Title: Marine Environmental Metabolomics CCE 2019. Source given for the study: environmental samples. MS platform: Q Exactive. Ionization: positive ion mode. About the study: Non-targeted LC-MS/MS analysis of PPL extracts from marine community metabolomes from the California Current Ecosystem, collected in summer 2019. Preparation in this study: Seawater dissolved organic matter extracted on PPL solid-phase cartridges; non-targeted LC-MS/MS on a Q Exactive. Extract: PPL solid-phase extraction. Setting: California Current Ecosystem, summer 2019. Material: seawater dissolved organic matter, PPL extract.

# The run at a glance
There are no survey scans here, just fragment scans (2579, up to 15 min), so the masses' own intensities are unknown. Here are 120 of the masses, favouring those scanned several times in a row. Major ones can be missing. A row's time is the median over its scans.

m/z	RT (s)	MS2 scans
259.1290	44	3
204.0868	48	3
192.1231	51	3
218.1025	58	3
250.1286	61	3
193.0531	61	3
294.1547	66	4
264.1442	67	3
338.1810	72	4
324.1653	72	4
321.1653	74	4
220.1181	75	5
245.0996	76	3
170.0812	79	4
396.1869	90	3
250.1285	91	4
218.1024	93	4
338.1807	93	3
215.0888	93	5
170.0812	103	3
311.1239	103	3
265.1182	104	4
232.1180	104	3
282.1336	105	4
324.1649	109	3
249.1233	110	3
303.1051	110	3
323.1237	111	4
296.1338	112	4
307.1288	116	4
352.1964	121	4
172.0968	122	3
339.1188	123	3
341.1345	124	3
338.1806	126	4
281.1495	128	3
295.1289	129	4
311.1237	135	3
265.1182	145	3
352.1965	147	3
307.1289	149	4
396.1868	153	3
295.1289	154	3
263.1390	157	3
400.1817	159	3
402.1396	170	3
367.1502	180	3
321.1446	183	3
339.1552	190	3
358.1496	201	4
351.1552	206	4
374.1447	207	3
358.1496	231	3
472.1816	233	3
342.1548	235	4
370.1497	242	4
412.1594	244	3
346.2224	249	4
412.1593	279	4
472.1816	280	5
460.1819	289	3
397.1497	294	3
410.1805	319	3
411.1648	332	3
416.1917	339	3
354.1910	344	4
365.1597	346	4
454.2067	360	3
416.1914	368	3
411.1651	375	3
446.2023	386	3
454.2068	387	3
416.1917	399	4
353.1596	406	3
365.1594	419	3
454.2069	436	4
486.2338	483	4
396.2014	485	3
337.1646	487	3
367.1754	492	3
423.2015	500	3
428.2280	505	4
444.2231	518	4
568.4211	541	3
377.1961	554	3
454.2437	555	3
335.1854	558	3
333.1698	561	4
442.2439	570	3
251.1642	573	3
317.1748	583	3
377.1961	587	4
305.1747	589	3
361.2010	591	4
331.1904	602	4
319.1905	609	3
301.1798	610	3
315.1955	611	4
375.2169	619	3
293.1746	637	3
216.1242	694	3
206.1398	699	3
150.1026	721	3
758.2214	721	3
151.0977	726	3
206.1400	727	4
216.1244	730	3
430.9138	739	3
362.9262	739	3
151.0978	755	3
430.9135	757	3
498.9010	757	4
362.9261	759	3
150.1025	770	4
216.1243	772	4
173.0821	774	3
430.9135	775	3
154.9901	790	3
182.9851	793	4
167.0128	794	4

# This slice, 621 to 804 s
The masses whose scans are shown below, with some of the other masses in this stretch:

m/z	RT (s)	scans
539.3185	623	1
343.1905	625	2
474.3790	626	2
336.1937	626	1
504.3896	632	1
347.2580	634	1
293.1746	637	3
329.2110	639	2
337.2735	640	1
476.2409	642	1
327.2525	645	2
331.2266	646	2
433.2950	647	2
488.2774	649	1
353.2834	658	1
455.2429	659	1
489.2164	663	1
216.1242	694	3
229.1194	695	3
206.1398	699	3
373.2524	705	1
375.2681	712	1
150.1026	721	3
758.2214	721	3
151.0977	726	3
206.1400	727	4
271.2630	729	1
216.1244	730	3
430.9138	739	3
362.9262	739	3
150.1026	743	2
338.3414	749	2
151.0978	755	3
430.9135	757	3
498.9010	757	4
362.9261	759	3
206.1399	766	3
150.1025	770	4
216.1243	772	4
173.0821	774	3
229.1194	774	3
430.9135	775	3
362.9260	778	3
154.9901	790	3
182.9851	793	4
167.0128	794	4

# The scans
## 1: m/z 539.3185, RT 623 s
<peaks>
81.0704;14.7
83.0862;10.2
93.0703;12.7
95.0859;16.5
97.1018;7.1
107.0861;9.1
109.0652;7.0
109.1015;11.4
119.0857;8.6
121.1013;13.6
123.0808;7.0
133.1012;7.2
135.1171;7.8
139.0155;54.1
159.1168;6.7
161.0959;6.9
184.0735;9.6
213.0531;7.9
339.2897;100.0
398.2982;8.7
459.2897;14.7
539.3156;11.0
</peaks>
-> Fragments with one fitting formula: 159.1168 C12H15+, 135.1171 C10H15+, 133.1012 C10H13+, 123.0808 C8H11O+, 121.1013 C9H13+, 119.0857 C9H11+, 109.1015 C8H13+, 109.0652 C7H9O+, 107.0861 C8H11+, 97.1018 C7H13+, 95.0859 C7H11+, 93.0703 C7H9+, 83.0862 C6H11+, 81.0704 C6H9+. Candidate ion formulas, none certain: C27H48NaO9+ 0.18.

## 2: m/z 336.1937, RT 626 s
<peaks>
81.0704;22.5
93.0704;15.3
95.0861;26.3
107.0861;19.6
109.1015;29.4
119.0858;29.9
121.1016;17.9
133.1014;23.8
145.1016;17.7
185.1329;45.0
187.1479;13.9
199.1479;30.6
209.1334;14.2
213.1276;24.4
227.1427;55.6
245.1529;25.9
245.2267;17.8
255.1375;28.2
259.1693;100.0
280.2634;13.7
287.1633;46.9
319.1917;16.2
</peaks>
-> Fragments with one fitting formula: 133.1014 C10H13+, 121.1016 C9H13+, 119.0858 C9H11+, 109.1015 C8H13+, 107.0861 C8H11+, 95.0861 C7H11+, 93.0704 C7H9+, 81.0704 C6H9+.

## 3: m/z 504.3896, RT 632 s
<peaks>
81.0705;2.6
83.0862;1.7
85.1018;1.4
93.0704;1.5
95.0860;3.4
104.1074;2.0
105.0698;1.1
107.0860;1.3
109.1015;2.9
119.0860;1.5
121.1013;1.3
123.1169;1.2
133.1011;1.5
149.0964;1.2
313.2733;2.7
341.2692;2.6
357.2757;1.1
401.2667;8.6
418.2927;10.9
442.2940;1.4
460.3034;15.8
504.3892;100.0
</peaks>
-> Fragments with one fitting formula: 149.0964 C10H13O+, 133.1011 C10H13+, 123.1169 C9H15+, 121.1013 C9H13+, 119.0860 C9H11+, 109.1015 C8H13+, 107.0860 C8H11+, 105.0698 C8H9+, 104.1074 C5H14NO+, 95.0860 C7H11+, 93.0704 C7H9+, 85.1018 C6H13+, 83.0862 C6H11+, 81.0705 C6H9+.

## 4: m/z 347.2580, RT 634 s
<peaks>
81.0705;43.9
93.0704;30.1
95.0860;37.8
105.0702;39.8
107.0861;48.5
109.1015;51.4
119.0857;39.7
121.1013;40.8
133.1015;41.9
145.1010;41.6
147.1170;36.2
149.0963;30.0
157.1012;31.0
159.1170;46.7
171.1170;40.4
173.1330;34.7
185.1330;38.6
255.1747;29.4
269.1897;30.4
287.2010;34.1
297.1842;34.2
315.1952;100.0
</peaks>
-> Composition C22H35O3+; not identified further.
Peaks:
287.2010: C19H27O2+ (C3H8O lost)
269.1897: C19H25O+
185.1330: C14H17+
173.1330: C13H17+
171.1170: C13H15+
159.1170: C12H15+
157.1012: C12H13+
149.0963: C10H13O+
147.1170: C11H15+
133.1015: C10H13+
121.1013: C9H13+
119.0857: C9H11+
109.1015: C8H13+
107.0861: C8H11+
105.0702: C8H9+
95.0860: C7H11+
93.0704: C7H9+
81.0705: C6H9+

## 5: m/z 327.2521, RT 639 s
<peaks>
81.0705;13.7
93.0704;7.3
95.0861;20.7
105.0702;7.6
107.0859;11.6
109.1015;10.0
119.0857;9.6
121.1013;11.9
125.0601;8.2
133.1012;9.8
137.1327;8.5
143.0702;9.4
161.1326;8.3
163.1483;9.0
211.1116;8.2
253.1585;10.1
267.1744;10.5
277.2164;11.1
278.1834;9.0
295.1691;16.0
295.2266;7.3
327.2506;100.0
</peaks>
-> Precursor loses CH4O to 295.2266. Fragments with one fitting formula: 163.1483 C12H19+, 143.0702 C7H11O3+, 137.1327 C10H17+, 125.0601 C7H9O2+, 121.1013 C9H13+, 119.0857 C9H11+, 109.1015 C8H13+, 107.0859 C8H11+, 105.0702 C8H9+, 95.0861 C7H11+, 93.0704 C7H9+, 81.0705 C6H9+.

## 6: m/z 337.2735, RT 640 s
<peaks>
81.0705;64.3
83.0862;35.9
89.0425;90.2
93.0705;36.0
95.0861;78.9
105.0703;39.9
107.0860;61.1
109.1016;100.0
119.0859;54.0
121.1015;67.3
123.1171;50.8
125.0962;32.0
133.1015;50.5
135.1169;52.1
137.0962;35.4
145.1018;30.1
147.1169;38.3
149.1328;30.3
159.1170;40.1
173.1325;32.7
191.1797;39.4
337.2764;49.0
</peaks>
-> [M+H]+ of C21H36O3; probably Pregnanetriol, CC(O)C1(O)CCC2C3CCC4CC(O)CCC4(C)C3CCC21C or a near isomer.
Ranked candidates for C21H36O3 [M+H]+:
Pregnanetriol, CC(O)C1(O)CCC2C3CCC4CC(O)CCC4(C)C3CCC21C (0.45)
COC12CCC3C(C)(C(=O)O)CCCC3(C)C1CCC(C(C)C)C2 (0.06)
not listed (0.49)
Peaks:
337.2764: precursor
191.1797: C14H23+
173.1325: C13H17+
159.1170: C12H15+
149.1328: C11H17+
147.1169: C11H15+
137.0962: C9H13O+
135.1169: C10H15+
133.1015: C10H13+
125.0962: C8H13O+
123.1171: C9H15+
121.1015: C9H13+
119.0859: C9H11+
109.1016: C8H13+
107.0860: C8H11+
105.0703: C8H9+
95.0861: C7H11+
93.0705: C7H9+
83.0862: C6H11+
81.0705: C6H9+

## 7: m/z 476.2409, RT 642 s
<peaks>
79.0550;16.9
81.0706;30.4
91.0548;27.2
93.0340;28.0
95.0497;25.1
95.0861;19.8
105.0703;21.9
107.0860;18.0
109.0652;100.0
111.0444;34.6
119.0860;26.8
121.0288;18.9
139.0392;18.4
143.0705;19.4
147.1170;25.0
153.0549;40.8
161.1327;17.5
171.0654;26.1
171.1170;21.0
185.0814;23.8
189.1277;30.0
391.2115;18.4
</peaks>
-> Candidate ion formulas, none certain: C22H39NO8P+ 0.78. Top candidate: [M+H]+ of C22H38NO8P. Assuming C22H39NO8P+: peaks explained: 189.1277 C13H17O+, 185.0814 C9H13O4+, 171.1170 C13H15+, 171.0654 C8H11O4+, 161.1327 C12H17+, 153.0549 C8H9O3+, 147.1170 C11H15+, 143.0705 C7H11O3+, 139.0392 C7H7O3+, 121.0288 C7H5O2+, 119.0860 C9H11+, 111.0444 C6H7O2+, 109.0652 C7H9O+, 107.0860 C8H11+, 105.0703 C8H9+, 95.0861 C7H11+, 95.0497 C6H7O+, 93.0340 C6H5O+, 91.0548 C7H7+, 81.0706 C6H9+, 79.0550 C6H7+.

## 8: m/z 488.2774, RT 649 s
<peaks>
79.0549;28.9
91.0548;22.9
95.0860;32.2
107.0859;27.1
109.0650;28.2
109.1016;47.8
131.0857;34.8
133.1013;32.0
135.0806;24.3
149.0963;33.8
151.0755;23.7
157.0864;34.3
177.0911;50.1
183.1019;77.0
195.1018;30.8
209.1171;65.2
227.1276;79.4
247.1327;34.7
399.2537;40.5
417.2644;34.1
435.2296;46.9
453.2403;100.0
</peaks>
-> Fragments with one fitting formula: 157.0864 C8H13O3+, 149.0963 C10H13O+, 135.0806 C9H11O+, 133.1013 C10H13+, 131.0857 C10H11+, 109.1016 C8H13+, 109.0650 C7H9O+, 107.0859 C8H11+, 95.0860 C7H11+, 91.0548 C7H7+, 79.0549 C6H7+.

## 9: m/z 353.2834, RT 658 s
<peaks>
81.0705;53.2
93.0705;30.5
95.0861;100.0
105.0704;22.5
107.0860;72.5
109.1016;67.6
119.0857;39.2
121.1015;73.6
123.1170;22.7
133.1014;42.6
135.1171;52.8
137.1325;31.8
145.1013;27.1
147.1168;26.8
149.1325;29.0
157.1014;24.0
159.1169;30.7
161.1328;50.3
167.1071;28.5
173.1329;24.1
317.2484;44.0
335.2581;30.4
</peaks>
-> Composition C25H37O+; not identified further. Likely class: Prenol lipids. A better scan would help confirm this.
Peaks:
173.1329: C13H17+
161.1328: C12H17+
159.1169: C12H15+
157.1014: C12H13+
149.1325: C11H17+
147.1168: C11H15+
137.1325: C10H17+
135.1171: C10H15+
133.1014: C10H13+
123.1170: C9H15+
121.1015: C9H13+
119.0857: C9H11+
109.1016: C8H13+
107.0860: C8H11+
105.0704: C8H9+
95.0861: C7H11+
93.0705: C7H9+
81.0705: C6H9+

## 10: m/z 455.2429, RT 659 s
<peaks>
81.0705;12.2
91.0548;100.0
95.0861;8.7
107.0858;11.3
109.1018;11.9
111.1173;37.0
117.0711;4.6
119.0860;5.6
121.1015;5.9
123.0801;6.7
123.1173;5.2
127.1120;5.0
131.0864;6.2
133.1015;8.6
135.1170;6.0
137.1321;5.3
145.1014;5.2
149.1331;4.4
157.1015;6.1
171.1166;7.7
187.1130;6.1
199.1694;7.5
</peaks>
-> Likely formula C27H34O6 ([M+H]+, ion C27H35O6+).
Peaks:
199.1694: C12H23O2+
187.1130: C13H15O+
171.1166: C13H15+
157.1015: C12H13+
149.1331: C11H17+
137.1321: C10H17+
135.1170: C10H15+
133.1015: C10H13+
131.0864: C10H11+
127.1120: C8H15O+
123.1173: C9H15+
123.0801: C8H11O+
121.1015: C9H13+
119.0860: C9H11+
117.0711: C9H9+
111.1173: C8H15+
109.1018: C8H13+
107.0858: C8H11+
95.0861: C7H11+
91.0548: C7H7+
81.0705: C6H9+

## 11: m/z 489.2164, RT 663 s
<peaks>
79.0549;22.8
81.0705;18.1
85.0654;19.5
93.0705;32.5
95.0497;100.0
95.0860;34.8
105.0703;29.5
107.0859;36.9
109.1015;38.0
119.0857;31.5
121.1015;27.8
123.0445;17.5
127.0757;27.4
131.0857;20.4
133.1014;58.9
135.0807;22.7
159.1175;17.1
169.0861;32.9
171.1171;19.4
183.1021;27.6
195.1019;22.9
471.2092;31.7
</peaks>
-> Candidate ion formulas, none certain: C19H37O14+ 0.55; C32H29N2O3+ 0.24; C24H33N4O5S+ 0.11. Top candidate: [M+H]+ of C19H36O14. Assuming C19H37O14+: fragments: 471.2092 C19H35O13+, 195.1019 C11H15O3+, 183.1021 C10H15O3+, 171.1171 C13H15+, 169.0861 C9H13O3+, 159.1175 C12H15+, 135.0807 C9H11O+, 133.1014 C10H13+, 131.0857 C10H11+, 127.0757 C7H11O2+, 123.0445 C7H7O2+, 121.1015 C9H13+, 119.0857 C9H11+, 109.1015 C8H13+, 107.0859 C8H11+, 105.0703 C8H9+, 95.0860 C7H11+, 95.0497 C6H7O+, 93.0705 C7H9+, 85.0654 C5H9O+, 81.0705 C6H9+, 79.0549 C6H7+.

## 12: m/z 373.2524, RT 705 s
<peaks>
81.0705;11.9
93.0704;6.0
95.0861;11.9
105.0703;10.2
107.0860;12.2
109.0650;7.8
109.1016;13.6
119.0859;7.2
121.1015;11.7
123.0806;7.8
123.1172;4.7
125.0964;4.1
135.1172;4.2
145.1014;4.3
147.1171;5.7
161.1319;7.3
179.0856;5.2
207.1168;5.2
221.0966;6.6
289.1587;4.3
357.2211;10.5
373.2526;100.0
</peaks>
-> Candidate ion formulas, none certain: C27H33O+ 0.87. Assuming C27H33O+: fragment formulas: 357.2211 C26H29O+, 289.1587 C21H21O+, 221.0966 C16H13O+, 207.1168 C16H15+, 179.0856 C14H11+, 161.1319 C12H17+, 147.1171 C11H15+, 135.1172 C10H15+, 125.0964 C8H13O+, 123.1172 C9H15+, 123.0806 C8H11O+, 121.1015 C9H13+, 119.0859 C9H11+, 109.1016 C8H13+, 109.0650 C7H9O+, 107.0860 C8H11+, 105.0703 C8H9+, 95.0861 C7H11+, 93.0704 C7H9+, 81.0705 C6H9+.

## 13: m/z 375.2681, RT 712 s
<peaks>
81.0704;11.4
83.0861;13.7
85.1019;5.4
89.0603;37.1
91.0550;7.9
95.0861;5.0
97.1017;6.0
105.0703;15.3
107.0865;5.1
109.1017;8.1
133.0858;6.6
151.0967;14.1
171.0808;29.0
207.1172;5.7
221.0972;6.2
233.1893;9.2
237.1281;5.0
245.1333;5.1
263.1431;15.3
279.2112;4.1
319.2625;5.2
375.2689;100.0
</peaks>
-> Best ion formula, uncertain: C27H35O+. A better scan would help confirm this.
Peaks:
375.2689: precursor
279.2112: C21H27+ (C6H8O lost)
263.1431: C19H19O+
245.1333: C19H17+
237.1281: C17H17O+
221.0972: C16H13O+
207.1172: C16H15+
171.0808: C12H11O+
109.1017: C8H13+
107.0865: C8H11+
105.0703: C8H9+
97.1017: C7H13+
95.0861: C7H11+
91.0550: C7H7+
85.1019: C6H13+
83.0861: C6H11+
81.0704: C6H9+

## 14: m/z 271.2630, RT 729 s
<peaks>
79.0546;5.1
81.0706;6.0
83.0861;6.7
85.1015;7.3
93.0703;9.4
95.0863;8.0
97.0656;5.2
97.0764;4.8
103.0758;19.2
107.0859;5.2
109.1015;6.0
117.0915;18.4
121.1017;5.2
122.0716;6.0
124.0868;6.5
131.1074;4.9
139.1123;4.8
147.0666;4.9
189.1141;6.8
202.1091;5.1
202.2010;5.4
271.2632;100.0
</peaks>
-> [M+H]+ of C17H34O2; probably Methyl hexadecanoate, CCCCCCCCCCCCCCCC(=O)OC or a near isomer. Likely class: Fatty Acyls.
Ranked candidates for C17H34O2 [M+H]+:
Methyl hexadecanoate, CCCCCCCCCCCCCCCC(=O)OC (0.45)
not listed (0.55)
Peaks:
271.2632: precursor
139.1123: C9H15O+
131.1074: C7H15O2+
121.1017: C9H13+
117.0915: C6H13O2+
109.1015: C8H13+
107.0859: C8H11+
103.0758: C5H11O2+
97.0656: C6H9O+
95.0863: C7H11+
93.0703: C7H9+
85.1015: C6H13+
83.0861: C6H11+
81.0706: C6H9+
79.0546: C6H7+

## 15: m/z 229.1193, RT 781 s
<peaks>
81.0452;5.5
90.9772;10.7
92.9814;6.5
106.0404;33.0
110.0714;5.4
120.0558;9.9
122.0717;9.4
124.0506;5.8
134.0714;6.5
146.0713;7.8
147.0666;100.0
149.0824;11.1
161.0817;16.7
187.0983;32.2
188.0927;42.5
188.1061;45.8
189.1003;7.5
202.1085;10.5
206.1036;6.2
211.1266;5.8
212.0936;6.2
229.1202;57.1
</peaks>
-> Best ion formula, uncertain: C11H13N6+.
Peaks:
229.1202: precursor
212.0936: C11H10N5+ (NH3 lost)
202.1085: C10H12N5+ (HCN lost)
188.1061: C10H12N4+•
188.0927: C9H10N5+ (C2H3N lost)
187.0983: C10H11N4+ (CH2N2 lost)
161.0817: C8H9N4+ (C3H4N2 lost)
149.0824: C7H9N4+ (C4H4N2 lost)
147.0666: C7H7N4+ (C4H6N2 lost)
146.0713: C8H8N3+ (C3H5N3 lost)
134.0714: C7H8N3+ (C4H5N3 lost)
122.0717: C6H8N3+
120.0558: C6H6N3+
110.0714: C5H8N3+
106.0404: C5H4N3+
81.0452: C4H5N2+

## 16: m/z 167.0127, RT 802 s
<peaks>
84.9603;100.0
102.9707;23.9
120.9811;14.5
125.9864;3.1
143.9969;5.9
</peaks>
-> Likely inorganic or metal-containing ion.

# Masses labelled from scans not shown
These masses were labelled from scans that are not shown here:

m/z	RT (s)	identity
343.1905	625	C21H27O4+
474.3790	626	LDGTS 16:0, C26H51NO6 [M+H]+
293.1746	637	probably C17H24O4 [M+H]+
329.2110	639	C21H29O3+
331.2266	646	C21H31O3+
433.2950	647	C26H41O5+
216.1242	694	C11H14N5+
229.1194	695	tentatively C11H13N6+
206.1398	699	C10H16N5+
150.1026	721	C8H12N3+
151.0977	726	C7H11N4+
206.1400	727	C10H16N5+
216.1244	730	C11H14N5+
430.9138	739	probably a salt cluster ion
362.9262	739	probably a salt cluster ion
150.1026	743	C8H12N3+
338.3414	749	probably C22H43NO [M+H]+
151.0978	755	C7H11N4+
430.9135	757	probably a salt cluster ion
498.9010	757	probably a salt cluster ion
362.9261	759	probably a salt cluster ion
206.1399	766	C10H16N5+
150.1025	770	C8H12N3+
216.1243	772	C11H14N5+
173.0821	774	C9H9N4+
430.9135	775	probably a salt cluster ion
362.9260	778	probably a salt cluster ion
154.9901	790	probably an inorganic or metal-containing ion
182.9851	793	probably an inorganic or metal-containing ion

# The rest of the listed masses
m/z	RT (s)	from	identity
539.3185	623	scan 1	no label
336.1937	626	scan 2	no label
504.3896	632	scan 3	no label
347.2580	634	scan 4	C22H35O3+
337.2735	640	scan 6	likely Pregnanetriol or an isomer, C21H36O3 [M+H]+
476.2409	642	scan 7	no label
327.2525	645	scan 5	no label
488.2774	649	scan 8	no label
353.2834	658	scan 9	probably C25H37O+
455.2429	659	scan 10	probably C27H34O6 [M+H]+
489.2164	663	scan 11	no label
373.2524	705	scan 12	no label
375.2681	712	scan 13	tentatively C27H35O+
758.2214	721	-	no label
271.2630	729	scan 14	likely Methyl hexadecanoate or an isomer, C17H34O2 [M+H]+
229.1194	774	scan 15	tentatively C11H13N6+
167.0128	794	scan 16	probably an inorganic or metal-containing ion